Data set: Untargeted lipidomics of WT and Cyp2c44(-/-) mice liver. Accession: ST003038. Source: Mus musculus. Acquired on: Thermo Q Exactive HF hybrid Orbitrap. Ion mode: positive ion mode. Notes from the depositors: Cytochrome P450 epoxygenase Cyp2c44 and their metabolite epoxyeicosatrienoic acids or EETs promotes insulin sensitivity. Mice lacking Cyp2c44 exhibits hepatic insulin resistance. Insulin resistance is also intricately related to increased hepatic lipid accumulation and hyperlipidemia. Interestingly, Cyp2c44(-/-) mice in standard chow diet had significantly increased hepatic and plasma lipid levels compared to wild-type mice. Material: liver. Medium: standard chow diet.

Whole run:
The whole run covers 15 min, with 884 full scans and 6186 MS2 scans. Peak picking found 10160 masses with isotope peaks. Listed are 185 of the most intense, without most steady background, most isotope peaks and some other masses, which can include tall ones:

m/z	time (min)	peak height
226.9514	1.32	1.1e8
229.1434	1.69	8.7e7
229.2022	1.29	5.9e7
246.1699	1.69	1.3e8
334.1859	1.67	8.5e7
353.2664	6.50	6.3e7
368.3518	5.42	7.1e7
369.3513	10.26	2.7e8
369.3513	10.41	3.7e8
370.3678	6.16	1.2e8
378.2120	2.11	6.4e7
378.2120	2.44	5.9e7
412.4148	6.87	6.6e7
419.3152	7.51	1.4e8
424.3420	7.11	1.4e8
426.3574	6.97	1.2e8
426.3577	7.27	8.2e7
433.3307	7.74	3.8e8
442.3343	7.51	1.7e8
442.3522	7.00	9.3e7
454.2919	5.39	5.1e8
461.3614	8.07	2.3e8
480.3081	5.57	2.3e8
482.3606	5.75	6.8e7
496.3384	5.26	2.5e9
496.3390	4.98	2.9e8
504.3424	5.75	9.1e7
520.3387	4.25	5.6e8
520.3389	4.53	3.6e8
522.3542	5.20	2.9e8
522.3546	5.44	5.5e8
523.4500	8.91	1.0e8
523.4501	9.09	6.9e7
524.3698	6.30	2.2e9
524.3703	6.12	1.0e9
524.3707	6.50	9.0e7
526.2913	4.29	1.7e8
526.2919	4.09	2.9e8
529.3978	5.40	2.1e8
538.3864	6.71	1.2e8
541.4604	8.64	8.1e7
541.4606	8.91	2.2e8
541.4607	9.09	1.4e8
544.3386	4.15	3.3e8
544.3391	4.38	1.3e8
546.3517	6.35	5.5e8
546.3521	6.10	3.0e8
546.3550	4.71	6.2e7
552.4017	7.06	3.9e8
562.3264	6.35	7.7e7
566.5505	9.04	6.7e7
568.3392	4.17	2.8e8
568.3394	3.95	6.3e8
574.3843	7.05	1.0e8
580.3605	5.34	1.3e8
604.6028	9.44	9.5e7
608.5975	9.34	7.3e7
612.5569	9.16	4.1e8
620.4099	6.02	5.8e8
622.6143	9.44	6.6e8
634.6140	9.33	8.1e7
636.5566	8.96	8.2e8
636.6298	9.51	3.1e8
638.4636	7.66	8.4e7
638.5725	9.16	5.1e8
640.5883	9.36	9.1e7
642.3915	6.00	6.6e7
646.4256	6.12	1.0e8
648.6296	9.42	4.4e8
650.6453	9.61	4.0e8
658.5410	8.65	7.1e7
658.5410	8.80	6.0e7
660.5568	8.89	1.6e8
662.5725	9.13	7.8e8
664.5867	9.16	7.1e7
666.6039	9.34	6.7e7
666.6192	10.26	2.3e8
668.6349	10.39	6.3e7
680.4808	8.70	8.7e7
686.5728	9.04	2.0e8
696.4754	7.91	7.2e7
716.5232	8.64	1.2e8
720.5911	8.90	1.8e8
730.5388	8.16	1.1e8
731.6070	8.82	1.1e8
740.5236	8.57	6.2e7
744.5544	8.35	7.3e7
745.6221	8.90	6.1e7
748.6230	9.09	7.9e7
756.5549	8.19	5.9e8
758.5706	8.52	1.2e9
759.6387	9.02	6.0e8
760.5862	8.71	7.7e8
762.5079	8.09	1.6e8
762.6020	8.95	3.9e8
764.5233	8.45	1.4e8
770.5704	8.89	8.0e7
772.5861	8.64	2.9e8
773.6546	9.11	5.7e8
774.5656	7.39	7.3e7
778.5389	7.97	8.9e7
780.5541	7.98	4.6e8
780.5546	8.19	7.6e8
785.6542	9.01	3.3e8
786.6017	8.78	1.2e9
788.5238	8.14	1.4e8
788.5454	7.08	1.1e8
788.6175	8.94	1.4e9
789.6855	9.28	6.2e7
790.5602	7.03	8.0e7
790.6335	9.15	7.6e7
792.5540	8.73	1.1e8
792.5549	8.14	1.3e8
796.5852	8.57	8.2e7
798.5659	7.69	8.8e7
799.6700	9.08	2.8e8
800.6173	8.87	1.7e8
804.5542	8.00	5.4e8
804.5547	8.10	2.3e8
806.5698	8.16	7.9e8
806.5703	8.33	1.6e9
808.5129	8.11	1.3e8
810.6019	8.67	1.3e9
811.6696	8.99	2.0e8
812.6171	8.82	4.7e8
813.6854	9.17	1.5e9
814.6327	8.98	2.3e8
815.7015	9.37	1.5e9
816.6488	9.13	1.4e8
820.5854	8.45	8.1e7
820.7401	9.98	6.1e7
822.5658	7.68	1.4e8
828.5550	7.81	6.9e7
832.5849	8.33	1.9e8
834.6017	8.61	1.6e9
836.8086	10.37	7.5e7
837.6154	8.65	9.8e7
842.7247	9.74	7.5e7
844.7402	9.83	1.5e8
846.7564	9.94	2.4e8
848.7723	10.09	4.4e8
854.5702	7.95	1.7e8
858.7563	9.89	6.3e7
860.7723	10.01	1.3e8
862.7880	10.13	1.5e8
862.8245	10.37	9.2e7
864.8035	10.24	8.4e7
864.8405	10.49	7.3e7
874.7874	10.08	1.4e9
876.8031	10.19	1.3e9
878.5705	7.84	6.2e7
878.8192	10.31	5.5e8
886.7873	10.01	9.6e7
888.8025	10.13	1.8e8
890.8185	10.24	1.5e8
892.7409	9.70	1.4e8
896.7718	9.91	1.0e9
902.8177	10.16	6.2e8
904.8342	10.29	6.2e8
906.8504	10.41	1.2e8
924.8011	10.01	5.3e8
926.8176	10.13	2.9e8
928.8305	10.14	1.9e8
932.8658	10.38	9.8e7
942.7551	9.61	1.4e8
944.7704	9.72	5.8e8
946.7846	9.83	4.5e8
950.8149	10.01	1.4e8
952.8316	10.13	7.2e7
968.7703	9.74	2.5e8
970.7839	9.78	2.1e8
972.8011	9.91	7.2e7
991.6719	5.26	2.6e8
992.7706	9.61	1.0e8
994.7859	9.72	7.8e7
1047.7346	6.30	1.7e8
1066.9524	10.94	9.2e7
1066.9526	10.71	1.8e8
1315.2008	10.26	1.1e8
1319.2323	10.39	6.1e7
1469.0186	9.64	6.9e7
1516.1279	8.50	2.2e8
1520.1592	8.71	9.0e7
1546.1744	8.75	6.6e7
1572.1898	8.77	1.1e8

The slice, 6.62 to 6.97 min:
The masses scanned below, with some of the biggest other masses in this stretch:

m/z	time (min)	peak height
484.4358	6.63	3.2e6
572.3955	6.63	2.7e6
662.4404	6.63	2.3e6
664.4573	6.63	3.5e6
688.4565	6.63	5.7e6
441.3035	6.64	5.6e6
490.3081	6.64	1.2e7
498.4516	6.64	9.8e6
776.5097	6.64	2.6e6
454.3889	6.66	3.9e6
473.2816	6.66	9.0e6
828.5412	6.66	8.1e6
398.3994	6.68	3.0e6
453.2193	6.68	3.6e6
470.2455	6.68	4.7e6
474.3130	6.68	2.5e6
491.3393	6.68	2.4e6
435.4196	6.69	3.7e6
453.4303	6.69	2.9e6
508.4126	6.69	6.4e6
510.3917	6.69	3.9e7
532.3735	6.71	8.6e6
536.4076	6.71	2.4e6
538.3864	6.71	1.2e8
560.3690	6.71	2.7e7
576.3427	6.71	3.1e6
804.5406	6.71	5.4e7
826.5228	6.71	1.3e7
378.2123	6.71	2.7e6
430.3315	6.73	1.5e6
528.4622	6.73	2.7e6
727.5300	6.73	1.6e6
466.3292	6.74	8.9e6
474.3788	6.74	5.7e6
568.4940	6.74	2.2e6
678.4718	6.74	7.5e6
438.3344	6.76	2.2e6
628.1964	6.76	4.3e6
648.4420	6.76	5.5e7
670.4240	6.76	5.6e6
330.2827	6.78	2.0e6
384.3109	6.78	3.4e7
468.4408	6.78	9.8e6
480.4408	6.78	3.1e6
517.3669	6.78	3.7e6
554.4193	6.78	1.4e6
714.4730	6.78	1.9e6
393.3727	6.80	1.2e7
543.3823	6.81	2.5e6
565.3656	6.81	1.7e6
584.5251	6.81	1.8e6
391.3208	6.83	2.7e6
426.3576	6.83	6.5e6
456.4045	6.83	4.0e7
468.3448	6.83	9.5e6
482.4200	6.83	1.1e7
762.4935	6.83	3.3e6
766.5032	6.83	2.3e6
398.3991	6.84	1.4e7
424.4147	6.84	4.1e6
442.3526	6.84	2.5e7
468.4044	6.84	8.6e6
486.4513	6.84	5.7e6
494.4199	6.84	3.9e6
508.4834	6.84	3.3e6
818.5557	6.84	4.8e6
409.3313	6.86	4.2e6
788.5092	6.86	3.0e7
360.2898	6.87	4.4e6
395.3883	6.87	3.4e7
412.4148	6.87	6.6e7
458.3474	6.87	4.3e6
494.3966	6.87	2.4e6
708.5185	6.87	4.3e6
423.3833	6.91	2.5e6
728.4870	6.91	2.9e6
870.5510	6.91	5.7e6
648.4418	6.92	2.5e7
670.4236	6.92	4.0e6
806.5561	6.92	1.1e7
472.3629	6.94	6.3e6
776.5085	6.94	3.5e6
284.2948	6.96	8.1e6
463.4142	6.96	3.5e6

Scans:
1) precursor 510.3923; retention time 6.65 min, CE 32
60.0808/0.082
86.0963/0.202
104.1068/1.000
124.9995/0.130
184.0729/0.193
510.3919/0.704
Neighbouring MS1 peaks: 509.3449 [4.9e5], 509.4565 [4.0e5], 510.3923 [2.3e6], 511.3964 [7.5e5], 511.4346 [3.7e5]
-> [M+H]+ of LPC O-18:0, C26H56NO6P; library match, given at the level the spectrum supports. Branching and the place of the chain on the backbone are not determined. Belongs to ether lysophosphatidylcholine.
Peak formulas, by exact mass:
- m/z 60.0808 C3H10N+
- m/z 86.0963 C5H12N+
- m/z 104.1068 C5H14NO+
- m/z 124.9995 C2H6O4P+
- m/z 184.0729 C5H15NO4P+
- m/z 510.3919 precursor

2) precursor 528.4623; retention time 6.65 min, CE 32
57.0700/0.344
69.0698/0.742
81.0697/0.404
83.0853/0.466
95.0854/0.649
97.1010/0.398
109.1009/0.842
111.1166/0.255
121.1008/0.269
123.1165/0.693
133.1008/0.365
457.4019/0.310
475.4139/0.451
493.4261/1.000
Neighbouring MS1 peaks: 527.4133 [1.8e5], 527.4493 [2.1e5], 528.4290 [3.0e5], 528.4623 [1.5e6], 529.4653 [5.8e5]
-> Ion C31H62NO5+, likely [M+NH4]+ of C31H58O5; structure open. (p = 0.99).
Peak formulas, by exact mass:
- m/z 57.0700 C4H9+
- m/z 69.0698 C5H9+
- m/z 81.0697 C6H9+
- m/z 83.0853 C6H11+
- m/z 95.0854 C7H11+
- m/z 97.1010 C7H13+
- m/z 109.1009 C8H13+
- m/z 111.1166 C8H15+
- m/z 133.1008 C10H13+
- m/z 457.4019 C31H53O2+
- m/z 475.4139 C31H55O3+
- m/z 493.4261 C31H57O4+

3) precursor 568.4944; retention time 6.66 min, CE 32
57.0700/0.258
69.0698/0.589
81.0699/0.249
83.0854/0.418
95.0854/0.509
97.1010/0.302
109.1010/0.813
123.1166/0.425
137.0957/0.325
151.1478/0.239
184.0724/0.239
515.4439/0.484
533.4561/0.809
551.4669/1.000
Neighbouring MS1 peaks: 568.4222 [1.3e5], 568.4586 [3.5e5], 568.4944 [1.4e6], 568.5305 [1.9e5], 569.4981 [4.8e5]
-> Ion C34H66NO5+, likely [M+NH4]+ of C34H62O5; structure open. (p = 0.92).
Peak formulas, by exact mass:
- m/z 57.0700 C4H9+
- m/z 69.0698 C5H9+
- m/z 81.0699 C6H9+
- m/z 83.0854 C6H11+
- m/z 95.0854 C7H11+
- m/z 97.1010 C7H13+
- m/z 109.1010 C8H13+
- m/z 137.0957 C9H13O+
- m/z 151.1478 C11H19+
- m/z 515.4439 C34H59O3+
- m/z 533.4561 C34H61O4+
- m/z 551.4669 C34H63O5+

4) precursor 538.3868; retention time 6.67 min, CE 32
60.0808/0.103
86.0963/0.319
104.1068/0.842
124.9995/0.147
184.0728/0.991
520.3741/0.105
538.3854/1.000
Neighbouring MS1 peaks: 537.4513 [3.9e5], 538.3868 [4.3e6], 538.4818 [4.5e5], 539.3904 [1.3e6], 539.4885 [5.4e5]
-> [M+H]+ of LPC 19:0, C27H56NO7P (rule-based lipid annotation).
Peak formulas, by exact mass:
- m/z 60.0808 C3H10N+
- m/z 86.0963 C5H12N+
- m/z 104.1068 C5H14NO+
- m/z 124.9995 C2H6O4P+
- m/z 184.0728 C5H15NO4P+
- m/z 520.3741 C27H55NO6P+
- m/z 538.3854 precursor

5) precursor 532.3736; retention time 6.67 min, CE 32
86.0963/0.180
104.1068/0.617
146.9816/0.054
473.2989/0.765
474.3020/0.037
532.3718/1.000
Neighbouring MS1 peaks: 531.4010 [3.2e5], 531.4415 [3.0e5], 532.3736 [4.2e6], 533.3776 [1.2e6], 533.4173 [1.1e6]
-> Comes out with scan 1, and the two masses fit one molecule, C26H56NO6P, as [M+H]+ there and [M+Na]+ here. LPC O-18:0, C26H56NO6P, [M+Na]+ (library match).
Peak formulas, by exact mass:
- m/z 86.0963 C5H12N+
- m/z 104.1068 C5H14NO+
- m/z 146.9816 C2H5NaO4P+
- m/z 473.2989 C23H47NaO6P+
- m/z 532.3718 precursor

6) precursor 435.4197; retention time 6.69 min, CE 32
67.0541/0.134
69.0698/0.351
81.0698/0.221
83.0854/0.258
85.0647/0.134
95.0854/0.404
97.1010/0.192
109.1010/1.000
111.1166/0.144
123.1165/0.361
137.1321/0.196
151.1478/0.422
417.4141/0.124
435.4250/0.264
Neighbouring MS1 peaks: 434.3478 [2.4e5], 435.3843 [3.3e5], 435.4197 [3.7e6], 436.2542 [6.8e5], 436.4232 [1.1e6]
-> Ion C29H55O2+, likely [M+H]+ of C29H54O2; structure open. (p = 0.76).
Peak formulas, by exact mass:
- m/z 67.0541 C5H7+
- m/z 69.0698 C5H9+
- m/z 81.0698 C6H9+
- m/z 83.0854 C6H11+
- m/z 85.0647 C5H9O+
- m/z 95.0854 C7H11+
- m/z 97.1010 C7H13+
- m/z 109.1010 C8H13+
- m/z 111.1166 C8H15+
- m/z 137.1321 C10H17+
- m/z 151.1478 C11H19+

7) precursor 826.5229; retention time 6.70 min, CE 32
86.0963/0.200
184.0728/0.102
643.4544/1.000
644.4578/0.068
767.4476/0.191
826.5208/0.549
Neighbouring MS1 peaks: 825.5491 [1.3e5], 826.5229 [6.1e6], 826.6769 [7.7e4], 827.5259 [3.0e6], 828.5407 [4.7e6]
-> Ion C42H78NNaO11P+, likely [M+Na]+ of C42H78NO11P; structure open. (p = 0.86). Likely class: Glycerophospholipids.
Peak formulas, by exact mass:
- m/z 86.0963 C5H12N+
- m/z 767.4476 C39H69NaO11P+
- m/z 826.5208 precursor
Possible structures for C42H78NO11P [M+Na]+ (probability):
- CCCCCCCCCCCCCCCC(=O)OCC(COP(=O)([O-])OCC[N+](C)(C)C)OC(=O)CC=CCC1C(O)CC(O)C1C=CC(O)CCCCC: 0.15
- CCCCCCCCCCCCCCCC(=O)OC(COC(=O)CC=CCC1C(O)CC(O)C1C=CC(O)CCCCC)COP(=O)([O-])OCC[N+](C)(C)C: 0.05
- not listed: 0.80

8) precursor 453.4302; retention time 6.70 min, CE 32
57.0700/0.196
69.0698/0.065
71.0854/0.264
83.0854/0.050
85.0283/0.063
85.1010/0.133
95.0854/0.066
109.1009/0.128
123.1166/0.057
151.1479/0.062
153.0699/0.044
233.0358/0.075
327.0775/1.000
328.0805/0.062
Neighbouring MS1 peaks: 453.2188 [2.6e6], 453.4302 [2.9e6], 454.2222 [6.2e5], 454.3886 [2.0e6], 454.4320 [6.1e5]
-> Tentative composition C29H57O3+. Another ion of the same compound would help confirm this. The spectrum may be mixed.

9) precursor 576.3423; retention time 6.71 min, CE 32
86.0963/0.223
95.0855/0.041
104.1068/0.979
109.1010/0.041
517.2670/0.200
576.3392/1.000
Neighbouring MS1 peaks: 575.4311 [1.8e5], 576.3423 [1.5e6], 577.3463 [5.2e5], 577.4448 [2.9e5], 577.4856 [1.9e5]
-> Elutes with scan 4, and the two masses fit one molecule, C27H56NO7P, as [M+H]+ there and [M+K]+ here. Tentatively the lipid LPC 19:0 (C27H56NO7P, [M+K]+). Another ion of the same compound would help confirm this. (p = 0.69).
Peak formulas, by exact mass:
- m/z 86.0963 C5H12N+
- m/z 95.0855 C7H11+
- m/z 104.1068 C5H14NO+
- m/z 109.1010 C8H13+
- m/z 517.2670 C24H47KO7P+
- m/z 576.3392 precursor

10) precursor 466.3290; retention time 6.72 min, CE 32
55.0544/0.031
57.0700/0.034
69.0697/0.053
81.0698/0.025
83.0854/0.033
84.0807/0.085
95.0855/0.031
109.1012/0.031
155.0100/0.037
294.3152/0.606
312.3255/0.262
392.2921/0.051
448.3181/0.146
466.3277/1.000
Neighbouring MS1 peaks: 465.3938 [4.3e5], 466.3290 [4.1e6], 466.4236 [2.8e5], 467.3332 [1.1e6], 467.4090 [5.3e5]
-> Ion C23H49NO6P+, likely [M+H]+ of C23H48NO6P; structure open. (p = 0.96).
Peak formulas, by exact mass:
- m/z 55.0544 C4H7+
- m/z 57.0700 C4H9+
- m/z 69.0697 C5H9+
- m/z 81.0698 C6H9+
- m/z 83.0854 C6H11+
- m/z 84.0807 C5H10N+
- m/z 95.0855 C7H11+
- m/z 109.1012 C8H13+
- m/z 155.0100 C3H8O5P+
- m/z 294.3152 C20H40N+
- m/z 312.3255 C20H42NO+
- m/z 392.2921 C20H43NO4P+
- m/z 448.3181 C23H47NO5P+
- m/z 466.3277 precursor

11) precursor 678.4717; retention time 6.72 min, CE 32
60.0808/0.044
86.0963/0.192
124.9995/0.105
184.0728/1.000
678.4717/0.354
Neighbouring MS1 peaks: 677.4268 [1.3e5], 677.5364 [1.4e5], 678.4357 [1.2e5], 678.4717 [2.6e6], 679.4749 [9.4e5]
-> The ion is C35H69NO9P+. (p = 0.98). Likely class: Glycerophospholipids.
Peak formulas, by exact mass:
- m/z 60.0808 C3H10N+
- m/z 86.0963 C5H12N+
- m/z 124.9995 C2H6O4P+
- m/z 184.0728 C5H15NO4P+
- m/z 678.4717 precursor

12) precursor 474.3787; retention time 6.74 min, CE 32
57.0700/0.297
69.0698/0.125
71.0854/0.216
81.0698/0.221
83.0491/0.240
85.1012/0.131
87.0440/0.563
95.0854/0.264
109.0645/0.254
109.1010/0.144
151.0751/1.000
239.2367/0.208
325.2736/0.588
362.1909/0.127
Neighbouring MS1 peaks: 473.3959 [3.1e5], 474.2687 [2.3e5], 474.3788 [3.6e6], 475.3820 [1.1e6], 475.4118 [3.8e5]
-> Ion C26H52NO6+, likely [M+NH4]+ of C26H48O6; structure open. (p = 0.72).
Peak formulas, by exact mass:
- m/z 57.0700 C4H9+
- m/z 69.0698 C5H9+
- m/z 71.0854 C5H11+
- m/z 81.0698 C6H9+
- m/z 83.0491 C5H7O+
- m/z 85.1012 C6H13+
- m/z 87.0440 C4H7O2+
- m/z 95.0854 C7H11+
- m/z 109.0645 C7H9O+
- m/z 109.1010 C8H13+
- m/z 151.0751 C9H11O2+
- m/z 239.2367 C16H31O+
- m/z 325.2736 C20H37O3+

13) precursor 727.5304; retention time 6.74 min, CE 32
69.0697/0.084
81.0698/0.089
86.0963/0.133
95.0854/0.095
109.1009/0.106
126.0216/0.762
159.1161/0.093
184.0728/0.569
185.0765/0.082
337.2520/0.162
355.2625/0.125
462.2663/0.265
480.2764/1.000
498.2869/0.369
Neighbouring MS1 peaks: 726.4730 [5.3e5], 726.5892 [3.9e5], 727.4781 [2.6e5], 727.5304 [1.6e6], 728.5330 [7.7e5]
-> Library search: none. Formula: undetermined. Small ions: 159.1161 C12H15+, 109.1009 C8H13+, 95.0854 C7H11+, 86.0963 C5H12N+, 81.0698 C6H9+, 69.0697 C5H9+.

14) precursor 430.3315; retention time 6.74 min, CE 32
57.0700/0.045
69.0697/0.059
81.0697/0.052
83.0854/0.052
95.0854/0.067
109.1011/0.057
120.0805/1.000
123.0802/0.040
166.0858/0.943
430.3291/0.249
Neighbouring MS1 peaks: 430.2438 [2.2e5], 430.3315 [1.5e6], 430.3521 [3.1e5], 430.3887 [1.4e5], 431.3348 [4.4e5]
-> Ion C27H44NO3+, likely [M+H]+ of C27H43NO3; structure open. (p = 0.94). Likely class: Carboxylic acids and derivatives.
Peak formulas, by exact mass:
- m/z 57.0700 C4H9+
- m/z 69.0697 C5H9+
- m/z 81.0697 C6H9+
- m/z 83.0854 C6H11+
- m/z 95.0854 C7H11+
- m/z 109.1011 C8H13+
- m/z 120.0805 C8H10N+
- m/z 166.0858 C9H12NO2+
- m/z 430.3291 precursor

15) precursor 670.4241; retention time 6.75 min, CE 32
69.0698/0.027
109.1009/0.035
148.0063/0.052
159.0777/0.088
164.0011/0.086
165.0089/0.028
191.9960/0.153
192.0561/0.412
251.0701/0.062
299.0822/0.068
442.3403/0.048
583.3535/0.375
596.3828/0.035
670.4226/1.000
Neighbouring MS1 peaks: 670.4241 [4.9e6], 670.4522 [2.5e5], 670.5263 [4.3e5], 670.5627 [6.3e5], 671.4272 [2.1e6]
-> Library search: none. Formula: undetermined. Small ions: 109.1009 C8H13+, 69.0698 C5H9+.

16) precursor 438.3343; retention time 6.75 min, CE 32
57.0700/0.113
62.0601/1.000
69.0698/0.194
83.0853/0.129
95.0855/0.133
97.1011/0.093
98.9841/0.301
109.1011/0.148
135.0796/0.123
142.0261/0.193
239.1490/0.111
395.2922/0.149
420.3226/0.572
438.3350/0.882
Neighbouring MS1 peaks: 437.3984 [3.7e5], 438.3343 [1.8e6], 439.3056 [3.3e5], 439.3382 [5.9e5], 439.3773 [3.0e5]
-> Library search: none. Ranked ion formulas (unconfirmed): C22H49NO5P+, score 0.37. Precursor loses H2O to 420.3226. Small ions: 109.1011 C8H13+, 97.1011 C7H13+, 95.0855 C7H11+, 83.0853 C6H11+, 69.0698 C5H9+, 62.0601 C2H8NO+, 57.0700 C4H9+.

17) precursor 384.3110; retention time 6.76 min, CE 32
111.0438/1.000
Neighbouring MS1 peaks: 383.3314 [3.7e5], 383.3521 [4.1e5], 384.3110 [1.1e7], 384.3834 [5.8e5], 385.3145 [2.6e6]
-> Ion C22H42NO4+, likely [M+NH4]+ of C22H38O4; structure open. (p = 0.98).
Peak formulas, by exact mass:
- m/z 111.0438 C6H7O2+

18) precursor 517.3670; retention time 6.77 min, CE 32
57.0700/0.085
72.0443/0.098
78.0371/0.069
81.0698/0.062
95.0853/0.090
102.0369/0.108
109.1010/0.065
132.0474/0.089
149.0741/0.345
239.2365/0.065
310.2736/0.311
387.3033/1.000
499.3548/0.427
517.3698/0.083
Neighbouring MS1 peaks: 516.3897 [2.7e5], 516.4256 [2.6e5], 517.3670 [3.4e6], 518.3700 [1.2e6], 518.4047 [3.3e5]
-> Ion C27H53N2O5S+, likely [M+H]+ of C27H52N2O5S; structure open. (p = 0.98). Likely class: Fatty Acyls.
Peak formulas, by exact mass:
- m/z 57.0700 C4H9+
- m/z 72.0443 C3H6NO+
- m/z 78.0371 C2H8NS+
- m/z 81.0698 C6H9+
- m/z 95.0853 C7H11+
- m/z 102.0369 C4H8NS+
- m/z 109.1010 C8H13+
- m/z 132.0474 C5H10NOS+
- m/z 149.0741 C5H13N2OS+
- m/z 239.2365 C16H31O+
- m/z 310.2736 C19H36NO2+
- m/z 387.3033 C21H43N2O2S+
- m/z 499.3548 C27H51N2O4S+
- m/z 517.3698 precursor
Possible structures for C27H52N2O5S [M+H]+ (probability):
- CCCCCCCCCCCCCCCC(=O)SCCNC(=O)CCNC(=O)C(O)C(C)(C)CO (in silico): 0.14
- CC(C)CCCCCCCCCCCCC(=O)SCCNC(=O)CCNC(=O)C(O)C(C)(C)CO (in silico): 0.03
- not listed: 0.83

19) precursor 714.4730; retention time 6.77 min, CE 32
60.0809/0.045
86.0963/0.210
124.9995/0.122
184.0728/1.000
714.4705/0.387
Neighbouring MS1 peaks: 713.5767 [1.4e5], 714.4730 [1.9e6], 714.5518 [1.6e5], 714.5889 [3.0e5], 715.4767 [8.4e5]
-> The ion is C38H69NO9P+. (p = 0.90). Likely class: Glycerophospholipids.
Peak formulas, by exact mass:
- m/z 60.0809 C3H10N+
- m/z 86.0963 C5H12N+
- m/z 124.9995 C2H6O4P+
- m/z 184.0728 C5H15NO4P+
- m/z 714.4705 precursor

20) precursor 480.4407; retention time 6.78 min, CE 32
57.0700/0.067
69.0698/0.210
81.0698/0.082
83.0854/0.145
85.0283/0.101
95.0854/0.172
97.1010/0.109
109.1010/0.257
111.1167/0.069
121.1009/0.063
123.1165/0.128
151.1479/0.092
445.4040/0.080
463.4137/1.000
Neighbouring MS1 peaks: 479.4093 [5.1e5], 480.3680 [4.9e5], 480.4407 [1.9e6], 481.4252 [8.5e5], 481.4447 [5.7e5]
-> The ion is C30H58NO3+. Another ion of the same compound would help confirm this. (p = 0.91).
Peak formulas, by exact mass:
- m/z 57.0700 C4H9+
- m/z 69.0698 C5H9+
- m/z 81.0698 C6H9+
- m/z 83.0854 C6H11+
- m/z 85.0283 C4H5O2+
- m/z 95.0854 C7H11+
- m/z 97.1010 C7H13+
- m/z 109.1010 C8H13+
- m/z 111.1167 C8H15+
- m/z 151.1479 C11H19+
- m/z 445.4040 C30H53O2+
- m/z 463.4137 C30H55O3+

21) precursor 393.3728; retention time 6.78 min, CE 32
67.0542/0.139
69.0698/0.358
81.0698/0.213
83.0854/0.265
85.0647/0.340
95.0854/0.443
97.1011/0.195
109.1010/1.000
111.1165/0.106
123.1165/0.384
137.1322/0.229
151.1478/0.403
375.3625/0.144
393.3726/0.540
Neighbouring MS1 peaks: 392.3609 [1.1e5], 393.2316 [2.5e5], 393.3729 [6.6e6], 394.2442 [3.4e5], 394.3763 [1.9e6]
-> The ion is C26H49O2+. (p = 0.97).
Peak formulas, by exact mass:
- m/z 67.0542 C5H7+
- m/z 69.0698 C5H9+
- m/z 81.0698 C6H9+
- m/z 83.0854 C6H11+
- m/z 85.0647 C5H9O+
- m/z 95.0854 C7H11+
- m/z 97.1011 C7H13+
- m/z 109.1010 C8H13+
- m/z 111.1165 C8H15+
- m/z 137.1322 C10H17+
- m/z 151.1478 C11H19+
- m/z 375.3625 C26H47O+
- m/z 393.3726 precursor

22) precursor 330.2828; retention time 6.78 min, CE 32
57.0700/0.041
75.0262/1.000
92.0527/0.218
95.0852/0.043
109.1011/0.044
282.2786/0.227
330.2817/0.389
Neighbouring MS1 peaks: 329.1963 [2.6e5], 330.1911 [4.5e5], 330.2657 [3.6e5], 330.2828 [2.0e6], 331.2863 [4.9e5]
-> Ion C19H40NOS+, likely [M+H]+ of C19H39NOS; structure open. (p = 0.92).
Peak formulas, by exact mass:
- m/z 57.0700 C4H9+
- m/z 75.0262 C3H7S+
- m/z 92.0527 C3H10NS+
- m/z 95.0852 C7H11+
- m/z 109.1011 C8H13+
- m/z 282.2786 C18H36NO+
- m/z 330.2817 precursor

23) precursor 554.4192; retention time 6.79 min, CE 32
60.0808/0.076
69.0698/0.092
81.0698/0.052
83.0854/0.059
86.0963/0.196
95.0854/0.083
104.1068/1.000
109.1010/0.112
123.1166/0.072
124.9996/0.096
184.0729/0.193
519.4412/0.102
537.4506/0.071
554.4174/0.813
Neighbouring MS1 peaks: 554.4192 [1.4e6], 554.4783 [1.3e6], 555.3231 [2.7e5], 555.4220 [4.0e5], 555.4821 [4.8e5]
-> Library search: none. Ranked ion formulas (unconfirmed): C35H56NO4+, score 0.38; C28H61NO7P+, score 0.30. Small ions: 109.1010 C8H13+, 104.1068 C5H14NO+, 95.0854 C7H11+, 86.0963 C5H12N+, 83.0854 C6H11+, 81.0698 C6H9+, 69.0698 C5H9+, 60.0808 C3H10N+. The spectrum may be mixed.

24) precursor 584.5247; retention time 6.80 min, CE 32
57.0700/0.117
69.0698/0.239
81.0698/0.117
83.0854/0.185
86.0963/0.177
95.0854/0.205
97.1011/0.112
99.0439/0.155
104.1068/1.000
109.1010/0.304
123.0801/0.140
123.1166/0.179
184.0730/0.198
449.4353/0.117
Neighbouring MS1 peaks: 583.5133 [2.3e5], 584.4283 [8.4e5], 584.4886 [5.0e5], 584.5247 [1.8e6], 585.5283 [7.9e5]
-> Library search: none. Ranked ion formulas (unconfirmed): C35H70NO5+, score 0.84. If C35H70NO5+: fragment formulas: 449.4353 C30H57O2+, 109.1010 C8H13+, 99.0439 C5H7O2+, 97.1011 C7H13+, 95.0854 C7H11+, 83.0854 C6H11+, 81.0698 C6H9+, 69.0698 C5H9+, 57.0700 C4H9+.

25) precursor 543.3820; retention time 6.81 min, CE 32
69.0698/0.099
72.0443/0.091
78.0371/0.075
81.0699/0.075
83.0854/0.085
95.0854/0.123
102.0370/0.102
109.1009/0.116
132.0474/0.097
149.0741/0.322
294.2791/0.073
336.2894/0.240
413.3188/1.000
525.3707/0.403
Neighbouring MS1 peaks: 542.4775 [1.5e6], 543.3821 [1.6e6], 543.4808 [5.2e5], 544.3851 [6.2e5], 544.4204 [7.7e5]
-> Ion C29H55N2O5S+, likely [M+H]+ of C29H54N2O5S; structure open. (p = 0.91).
Peak formulas, by exact mass:
- m/z 69.0698 C5H9+
- m/z 72.0443 C3H6NO+
- m/z 78.0371 C2H8NS+
- m/z 81.0699 C6H9+
- m/z 83.0854 C6H11+
- m/z 95.0854 C7H11+
- m/z 102.0370 C4H8NS+
- m/z 109.1009 C8H13+
- m/z 132.0474 C5H10NOS+
- m/z 149.0741 C5H13N2OS+
- m/z 294.2791 C19H36NO+
- m/z 336.2894 C21H38NO2+
- m/z 413.3188 C23H45N2O2S+
- m/z 525.3707 C29H53N2O4S+
Possible structures for C29H54N2O5S [M+H]+ (probability):
- CCCCCCCCC=CCCCCCCCC(=O)SCCNC(=O)CCNC(=O)C(O)C(C)(C)CO (in silico): 0.11
- not listed: 0.89

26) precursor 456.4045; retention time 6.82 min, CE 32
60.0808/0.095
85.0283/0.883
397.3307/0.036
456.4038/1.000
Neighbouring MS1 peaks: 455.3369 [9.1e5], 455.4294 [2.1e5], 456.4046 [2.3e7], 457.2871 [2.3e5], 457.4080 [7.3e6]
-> Fragments are those of a acylcarnitine. Mass fits CAR 20:0, C27H53NO4, as [M+H]+.
Peak formulas, by exact mass:
- m/z 60.0808 C3H10N+
- m/z 85.0283 C4H5O2+
- m/z 397.3307 C24H45O4+
- m/z 456.4038 precursor

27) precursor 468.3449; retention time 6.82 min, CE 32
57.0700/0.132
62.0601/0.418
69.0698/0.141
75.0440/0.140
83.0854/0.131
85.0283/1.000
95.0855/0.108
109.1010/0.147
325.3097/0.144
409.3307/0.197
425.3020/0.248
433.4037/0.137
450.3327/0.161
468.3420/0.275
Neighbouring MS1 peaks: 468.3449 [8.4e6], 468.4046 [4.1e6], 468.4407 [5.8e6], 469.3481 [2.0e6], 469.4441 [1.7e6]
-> Probably LPE O-18:0, C23H50NO6P, as [M+H]+. (p = 0.80) The spectrum may be mixed.
Peak formulas, by exact mass:
- m/z 57.0700 C4H9+
- m/z 62.0601 C2H8NO+
- m/z 69.0698 C5H9+
- m/z 75.0440 C3H7O2+
- m/z 83.0854 C6H11+
- m/z 85.0283 C4H5O2+
- m/z 95.0855 C7H11+
- m/z 109.1010 C8H13+
- m/z 325.3097 C21H41O2+
- m/z 425.3020 C21H46O6P+
- m/z 450.3327 C23H49NO5P+
- m/z 468.3420 precursor

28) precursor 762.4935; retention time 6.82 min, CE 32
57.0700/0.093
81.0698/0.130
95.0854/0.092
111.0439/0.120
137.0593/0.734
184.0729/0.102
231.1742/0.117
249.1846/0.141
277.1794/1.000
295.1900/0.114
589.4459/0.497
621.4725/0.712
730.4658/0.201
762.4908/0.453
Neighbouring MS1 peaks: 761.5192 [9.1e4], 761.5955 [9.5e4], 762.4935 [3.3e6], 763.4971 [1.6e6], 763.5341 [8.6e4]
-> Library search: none. Formula: undetermined. Precursor loses CH4O to 730.4658, C2H8NO4P to 621.4725. Small ions: 95.0854 C7H11+, 81.0698 C6H9+, 57.0700 C4H9+.

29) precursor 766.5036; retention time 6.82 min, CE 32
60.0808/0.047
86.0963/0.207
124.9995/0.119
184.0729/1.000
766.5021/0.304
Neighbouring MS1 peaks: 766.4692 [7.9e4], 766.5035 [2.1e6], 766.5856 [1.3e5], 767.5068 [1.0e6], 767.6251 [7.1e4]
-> Tentatively the lipid PC 34:6;O (C42H72NO9P, [M+H]+). (p = 0.67).
Peak formulas, by exact mass:
- m/z 60.0808 C3H10N+
- m/z 86.0963 C5H12N+
- m/z 124.9995 C2H6O4P+
- m/z 184.0729 C5H15NO4P+
- m/z 766.5021 precursor

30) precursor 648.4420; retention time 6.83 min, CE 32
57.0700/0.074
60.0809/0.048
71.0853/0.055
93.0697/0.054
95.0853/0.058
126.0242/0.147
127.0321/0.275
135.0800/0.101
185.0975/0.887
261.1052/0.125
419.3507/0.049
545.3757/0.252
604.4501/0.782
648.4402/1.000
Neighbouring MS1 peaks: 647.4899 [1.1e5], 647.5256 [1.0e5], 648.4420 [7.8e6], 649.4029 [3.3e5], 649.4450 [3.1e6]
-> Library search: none. Formula: undetermined. Precursor loses CO2 to 604.4501. Small ions: 95.0853 C7H11+, 93.0697 C7H9+, 71.0853 C5H11+, 60.0809 C3H10N+, 57.0700 C4H9+.

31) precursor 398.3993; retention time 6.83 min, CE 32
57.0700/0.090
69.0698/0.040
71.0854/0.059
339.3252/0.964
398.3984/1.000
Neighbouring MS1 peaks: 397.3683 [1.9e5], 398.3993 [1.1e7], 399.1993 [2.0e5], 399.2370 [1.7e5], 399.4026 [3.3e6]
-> Ion C25H52NO2+, likely [M]+ of C25H52NO2; structure open. (p = 0.81).
Peak formulas, by exact mass:
- m/z 57.0700 C4H9+
- m/z 69.0698 C5H9+
- m/z 71.0854 C5H11+
- m/z 339.3252 C22H43O2+
- m/z 398.3984 precursor
Possible structures for C25H52NO2 [M]+ (probability):
- 2-icosanoyloxyethyl(trimethyl)azanium, CCCCCCCCCCCCCCCCCCCC(=O)OCC[N+](C)(C)C (in silico): 0.19
- not listed: 0.81

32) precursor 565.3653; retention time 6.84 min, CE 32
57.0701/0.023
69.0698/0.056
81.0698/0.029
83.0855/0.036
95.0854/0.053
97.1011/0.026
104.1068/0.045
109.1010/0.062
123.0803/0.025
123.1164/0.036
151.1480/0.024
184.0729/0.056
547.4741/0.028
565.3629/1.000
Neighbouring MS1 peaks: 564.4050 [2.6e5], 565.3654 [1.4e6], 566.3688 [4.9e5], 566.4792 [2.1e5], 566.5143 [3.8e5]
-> Elutes with scan 25, and together they fit one molecule, C29H54N2O5S, as [M+H]+ there and [M+Na]+ here. From this scan alone: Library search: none. Formula: undetermined. Small ions: 151.1480 C11H19+, 109.1010 C8H13+, 104.1068 C5H14NO+, 97.1011 C7H13+, 95.0854 C7H11+, 83.0855 C6H11+, 81.0698 C6H9+, 69.0698 C5H9+, 57.0701 C4H9+.

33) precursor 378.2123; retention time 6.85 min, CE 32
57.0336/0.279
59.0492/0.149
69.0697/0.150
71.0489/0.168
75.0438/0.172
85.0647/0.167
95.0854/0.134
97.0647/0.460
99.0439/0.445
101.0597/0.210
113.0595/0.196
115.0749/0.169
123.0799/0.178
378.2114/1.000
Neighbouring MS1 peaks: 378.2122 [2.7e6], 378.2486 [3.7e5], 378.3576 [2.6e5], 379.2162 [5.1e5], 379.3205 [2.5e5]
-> Ion C17H32NO8+, likely [M+NH4]+ of C17H28O8; structure open. A better scan would help confirm this. (p = 0.72).
Peak formulas, by exact mass:
- m/z 57.0336 C3H5O+
- m/z 59.0492 C3H7O+
- m/z 69.0697 C5H9+
- m/z 71.0489 C4H7O+
- m/z 75.0438 C3H7O2+
- m/z 85.0647 C5H9O+
- m/z 95.0854 C7H11+
- m/z 97.0647 C6H9O+
- m/z 99.0439 C5H7O2+
- m/z 101.0597 C5H9O2+
- m/z 113.0595 C6H9O2+
- m/z 115.0749 C6H11O2+
- m/z 378.2114 precursor
Possible structures for C17H28O8 [M+NH4]+ (probability):
- C(OCC(COCC1CO1)(COCC1CO1)COCC1CO1)C1CO1: 0.16
- not listed: 0.84

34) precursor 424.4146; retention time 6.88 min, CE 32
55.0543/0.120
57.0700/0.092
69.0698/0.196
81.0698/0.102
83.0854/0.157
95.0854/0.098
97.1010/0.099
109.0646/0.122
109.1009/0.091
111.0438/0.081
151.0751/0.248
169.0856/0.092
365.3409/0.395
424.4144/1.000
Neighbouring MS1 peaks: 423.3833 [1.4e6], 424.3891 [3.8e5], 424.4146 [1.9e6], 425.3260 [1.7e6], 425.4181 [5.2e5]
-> Ion C27H54NO2+, likely [M]+ of C27H54NO2; structure open. (p = 0.71).
Peak formulas, by exact mass:
- m/z 55.0543 C4H7+
- m/z 57.0700 C4H9+
- m/z 69.0698 C5H9+
- m/z 81.0698 C6H9+
- m/z 83.0854 C6H11+
- m/z 95.0854 C7H11+
- m/z 97.1010 C7H13+
- m/z 109.0646 C7H9O+
- m/z 109.1009 C8H13+
- m/z 111.0438 C6H7O2+
- m/z 365.3409 C24H45O2+
- m/z 424.4144 precursor

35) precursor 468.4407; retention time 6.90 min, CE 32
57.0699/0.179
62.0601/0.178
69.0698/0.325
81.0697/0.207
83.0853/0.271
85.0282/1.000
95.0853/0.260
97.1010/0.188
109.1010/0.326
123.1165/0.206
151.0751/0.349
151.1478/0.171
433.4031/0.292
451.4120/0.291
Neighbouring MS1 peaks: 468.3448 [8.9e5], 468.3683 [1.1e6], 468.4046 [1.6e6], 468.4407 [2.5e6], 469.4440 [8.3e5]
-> Ion C29H58NO3+, likely [M+NH4]+ of C29H54O3; structure open. A better scan would help confirm this. (p = 0.91) The spectrum may be mixed.
Peak formulas, by exact mass:
- m/z 57.0699 C4H9+
- m/z 69.0698 C5H9+
- m/z 81.0697 C6H9+
- m/z 83.0853 C6H11+
- m/z 85.0282 C4H5O2+
- m/z 95.0853 C7H11+
- m/z 97.1010 C7H13+
- m/z 109.1010 C8H13+
- m/z 151.0751 C9H11O2+
- m/z 151.1478 C11H19+
- m/z 433.4031 C29H53O2+
- m/z 451.4120 C29H55O3+

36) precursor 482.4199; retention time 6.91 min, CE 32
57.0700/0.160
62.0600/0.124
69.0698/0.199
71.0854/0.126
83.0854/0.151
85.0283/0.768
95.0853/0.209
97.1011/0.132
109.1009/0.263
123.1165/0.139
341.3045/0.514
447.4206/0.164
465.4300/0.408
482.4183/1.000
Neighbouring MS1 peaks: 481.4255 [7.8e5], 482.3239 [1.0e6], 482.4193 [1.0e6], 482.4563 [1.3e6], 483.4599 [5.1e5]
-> The ion is C29H56NO4+. (p = 0.97) Likely class: Fatty Acyls. A better scan would help confirm this. The spectrum may be mixed.
Peak formulas, by exact mass:
- m/z 57.0700 C4H9+
- m/z 62.0600 C2H8NO+
- m/z 69.0698 C5H9+
- m/z 71.0854 C5H11+
- m/z 83.0854 C6H11+
- m/z 85.0283 C4H5O2+
- m/z 95.0853 C7H11+
- m/z 97.1011 C7H13+
- m/z 109.1009 C8H13+
- m/z 341.3045 C21H41O3+
- m/z 482.4183 precursor

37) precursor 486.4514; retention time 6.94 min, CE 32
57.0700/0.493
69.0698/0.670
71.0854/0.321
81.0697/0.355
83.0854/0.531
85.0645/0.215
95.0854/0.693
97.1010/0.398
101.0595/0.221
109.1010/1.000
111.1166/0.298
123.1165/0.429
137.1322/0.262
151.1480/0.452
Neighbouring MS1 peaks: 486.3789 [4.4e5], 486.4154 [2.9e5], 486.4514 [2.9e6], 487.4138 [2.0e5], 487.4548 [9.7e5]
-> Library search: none. Ranked ion formulas (unconfirmed): C29H60NO4+, score 0.87. If C29H60NO4+: assigned ions: 151.1480 C11H19+, 137.1322 C10H17+, 111.1166 C8H15+, 109.1010 C8H13+, 101.0595 C5H9O2+, 97.1010 C7H13+, 95.0854 C7H11+, 85.0645 C5H9O+, 83.0854 C6H11+, 81.0697 C6H9+, 71.0854 C5H11+, 69.0698 C5H9+, 57.0700 C4H9+.

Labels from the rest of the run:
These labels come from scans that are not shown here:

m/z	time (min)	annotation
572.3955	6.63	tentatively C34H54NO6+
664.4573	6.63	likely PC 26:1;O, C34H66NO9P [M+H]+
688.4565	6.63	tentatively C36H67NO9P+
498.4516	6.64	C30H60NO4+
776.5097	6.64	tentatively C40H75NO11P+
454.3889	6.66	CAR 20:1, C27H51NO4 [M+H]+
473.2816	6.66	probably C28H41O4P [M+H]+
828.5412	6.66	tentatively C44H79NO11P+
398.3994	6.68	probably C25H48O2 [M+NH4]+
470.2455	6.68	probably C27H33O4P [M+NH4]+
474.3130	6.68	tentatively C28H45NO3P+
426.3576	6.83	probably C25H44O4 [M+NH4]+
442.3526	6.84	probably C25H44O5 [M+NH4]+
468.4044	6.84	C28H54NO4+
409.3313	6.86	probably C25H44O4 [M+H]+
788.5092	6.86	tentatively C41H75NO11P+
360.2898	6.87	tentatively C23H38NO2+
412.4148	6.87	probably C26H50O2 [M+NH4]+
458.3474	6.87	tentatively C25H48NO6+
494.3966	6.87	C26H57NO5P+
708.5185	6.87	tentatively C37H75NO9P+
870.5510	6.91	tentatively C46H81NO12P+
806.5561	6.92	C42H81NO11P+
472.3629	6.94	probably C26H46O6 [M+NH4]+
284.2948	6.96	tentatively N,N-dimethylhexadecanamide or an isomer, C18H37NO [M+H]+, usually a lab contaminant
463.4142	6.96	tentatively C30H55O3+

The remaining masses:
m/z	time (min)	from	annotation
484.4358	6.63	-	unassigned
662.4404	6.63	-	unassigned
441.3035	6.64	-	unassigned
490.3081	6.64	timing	probably [M+NH4]+ of the molecule that gives 473.2816 (C28H41O4P)
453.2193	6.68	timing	probably [M+H]+ of the molecule that gives 470.2455 (C27H33O4P)
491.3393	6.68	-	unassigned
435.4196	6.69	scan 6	probably C29H54O2 [M+H]+
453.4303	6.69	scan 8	tentatively C29H57O3+ (the spectrum may be mixed)
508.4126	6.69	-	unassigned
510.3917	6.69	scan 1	putatively LPC O-18:0, C26H56NO6P [M+H]+
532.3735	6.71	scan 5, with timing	probably [M+Na]+ of the molecule that gives 510.3917 (putatively LPC O-18:0)
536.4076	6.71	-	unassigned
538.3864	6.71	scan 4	LPC 19:0, C27H56NO7P [M+H]+
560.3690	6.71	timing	probably [M+Na]+ of the molecule that gives 538.3864 (LPC 19:0)
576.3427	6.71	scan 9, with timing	probably [M+K]+ of the molecule that gives 538.3864 (LPC 19:0)
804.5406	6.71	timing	probably [M+H]+ of the molecule that gives 826.5228 (C42H78NO11P)
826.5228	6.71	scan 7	probably C42H78NO11P [M+Na]+
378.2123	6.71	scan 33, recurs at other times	probably C17H28O8 [M+NH4]+ (perhaps background, or a peak's tail)
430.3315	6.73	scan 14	probably C27H43NO3 [M+H]+
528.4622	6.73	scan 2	probably C31H58O5 [M+NH4]+
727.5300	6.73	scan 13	unassigned
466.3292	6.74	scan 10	probably C23H48NO6P [M+H]+
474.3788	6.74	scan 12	probably C26H48O6 [M+NH4]+
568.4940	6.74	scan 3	probably C34H62O5 [M+NH4]+
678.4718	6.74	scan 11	C35H69NO9P+
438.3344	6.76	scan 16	unassigned
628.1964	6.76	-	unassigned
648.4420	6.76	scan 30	unassigned
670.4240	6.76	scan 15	unassigned
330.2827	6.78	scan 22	probably C19H39NOS [M+H]+
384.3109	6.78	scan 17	probably C22H38O4 [M+NH4]+
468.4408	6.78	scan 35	probably C29H54O3 [M+NH4]+ (the spectrum may be mixed)
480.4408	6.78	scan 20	probably C30H58NO3+
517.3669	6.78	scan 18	probably C27H52N2O5S [M+H]+
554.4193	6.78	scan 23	unassigned
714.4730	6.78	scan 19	C38H69NO9P+
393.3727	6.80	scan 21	C26H49O2+
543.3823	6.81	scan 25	probably C29H54N2O5S [M+H]+
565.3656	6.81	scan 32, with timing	probably [M+Na]+ of the molecule that gives 543.3823 (C29H54N2O5S)
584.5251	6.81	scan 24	unassigned
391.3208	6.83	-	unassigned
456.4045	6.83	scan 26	CAR 20:0, C27H53NO4 [M+H]+
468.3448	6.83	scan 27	likely LPE O-18:0, C23H50NO6P [M+H]+ (the spectrum may be mixed)
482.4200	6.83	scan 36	probably C29H56NO4+ (the spectrum may be mixed)
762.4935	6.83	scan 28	unassigned
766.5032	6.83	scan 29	tentatively PC 34:6;O, C42H72NO9P [M+H]+
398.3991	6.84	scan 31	probably C25H52NO2 [M]+
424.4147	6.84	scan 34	probably C27H54NO2 [M]+
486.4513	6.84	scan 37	unassigned
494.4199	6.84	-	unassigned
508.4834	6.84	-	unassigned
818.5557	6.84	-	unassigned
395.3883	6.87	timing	probably [M+H]+ of the molecule that gives 412.4148 (C26H50O2)
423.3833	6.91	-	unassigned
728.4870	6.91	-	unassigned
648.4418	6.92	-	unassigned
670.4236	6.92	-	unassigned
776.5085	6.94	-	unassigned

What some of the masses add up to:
- At 6.66 min, 2 masses probably come from one molecule, C28H41O4P: 473.2816 [M+H]+ and 490.3081 [M+NH4]+.
- At 6.68 min, 2 masses probably come from one molecule, C27H33O4P: 470.2455 [M+NH4]+ and 453.2193 [M+H]+.
- At 6.69 min, 2 masses probably come from one molecule, putatively LPC O-18:0 (C26H56NO6P): 510.3917 [M+H]+ and 532.3735 [M+Na]+.
- At 6.71 min, 3 masses probably come from one molecule, LPC 19:0 (C27H56NO7P): 538.3864 [M+H]+, 560.3690 [M+Na]+ and 576.3427 [M+K]+.
- At 6.71 min, 2 masses probably come from one molecule, C42H78NO11P: 826.5228 [M+Na]+ and 804.5406 [M+H]+.
- At 6.81 min, 2 masses probably come from one molecule, C29H54N2O5S: 543.3823 [M+H]+ and 565.3656 [M+Na]+.
- At 6.87 min, 2 masses probably come from one molecule, C26H50O2: 412.4148 [M+NH4]+ and 395.3883 [M+H]+.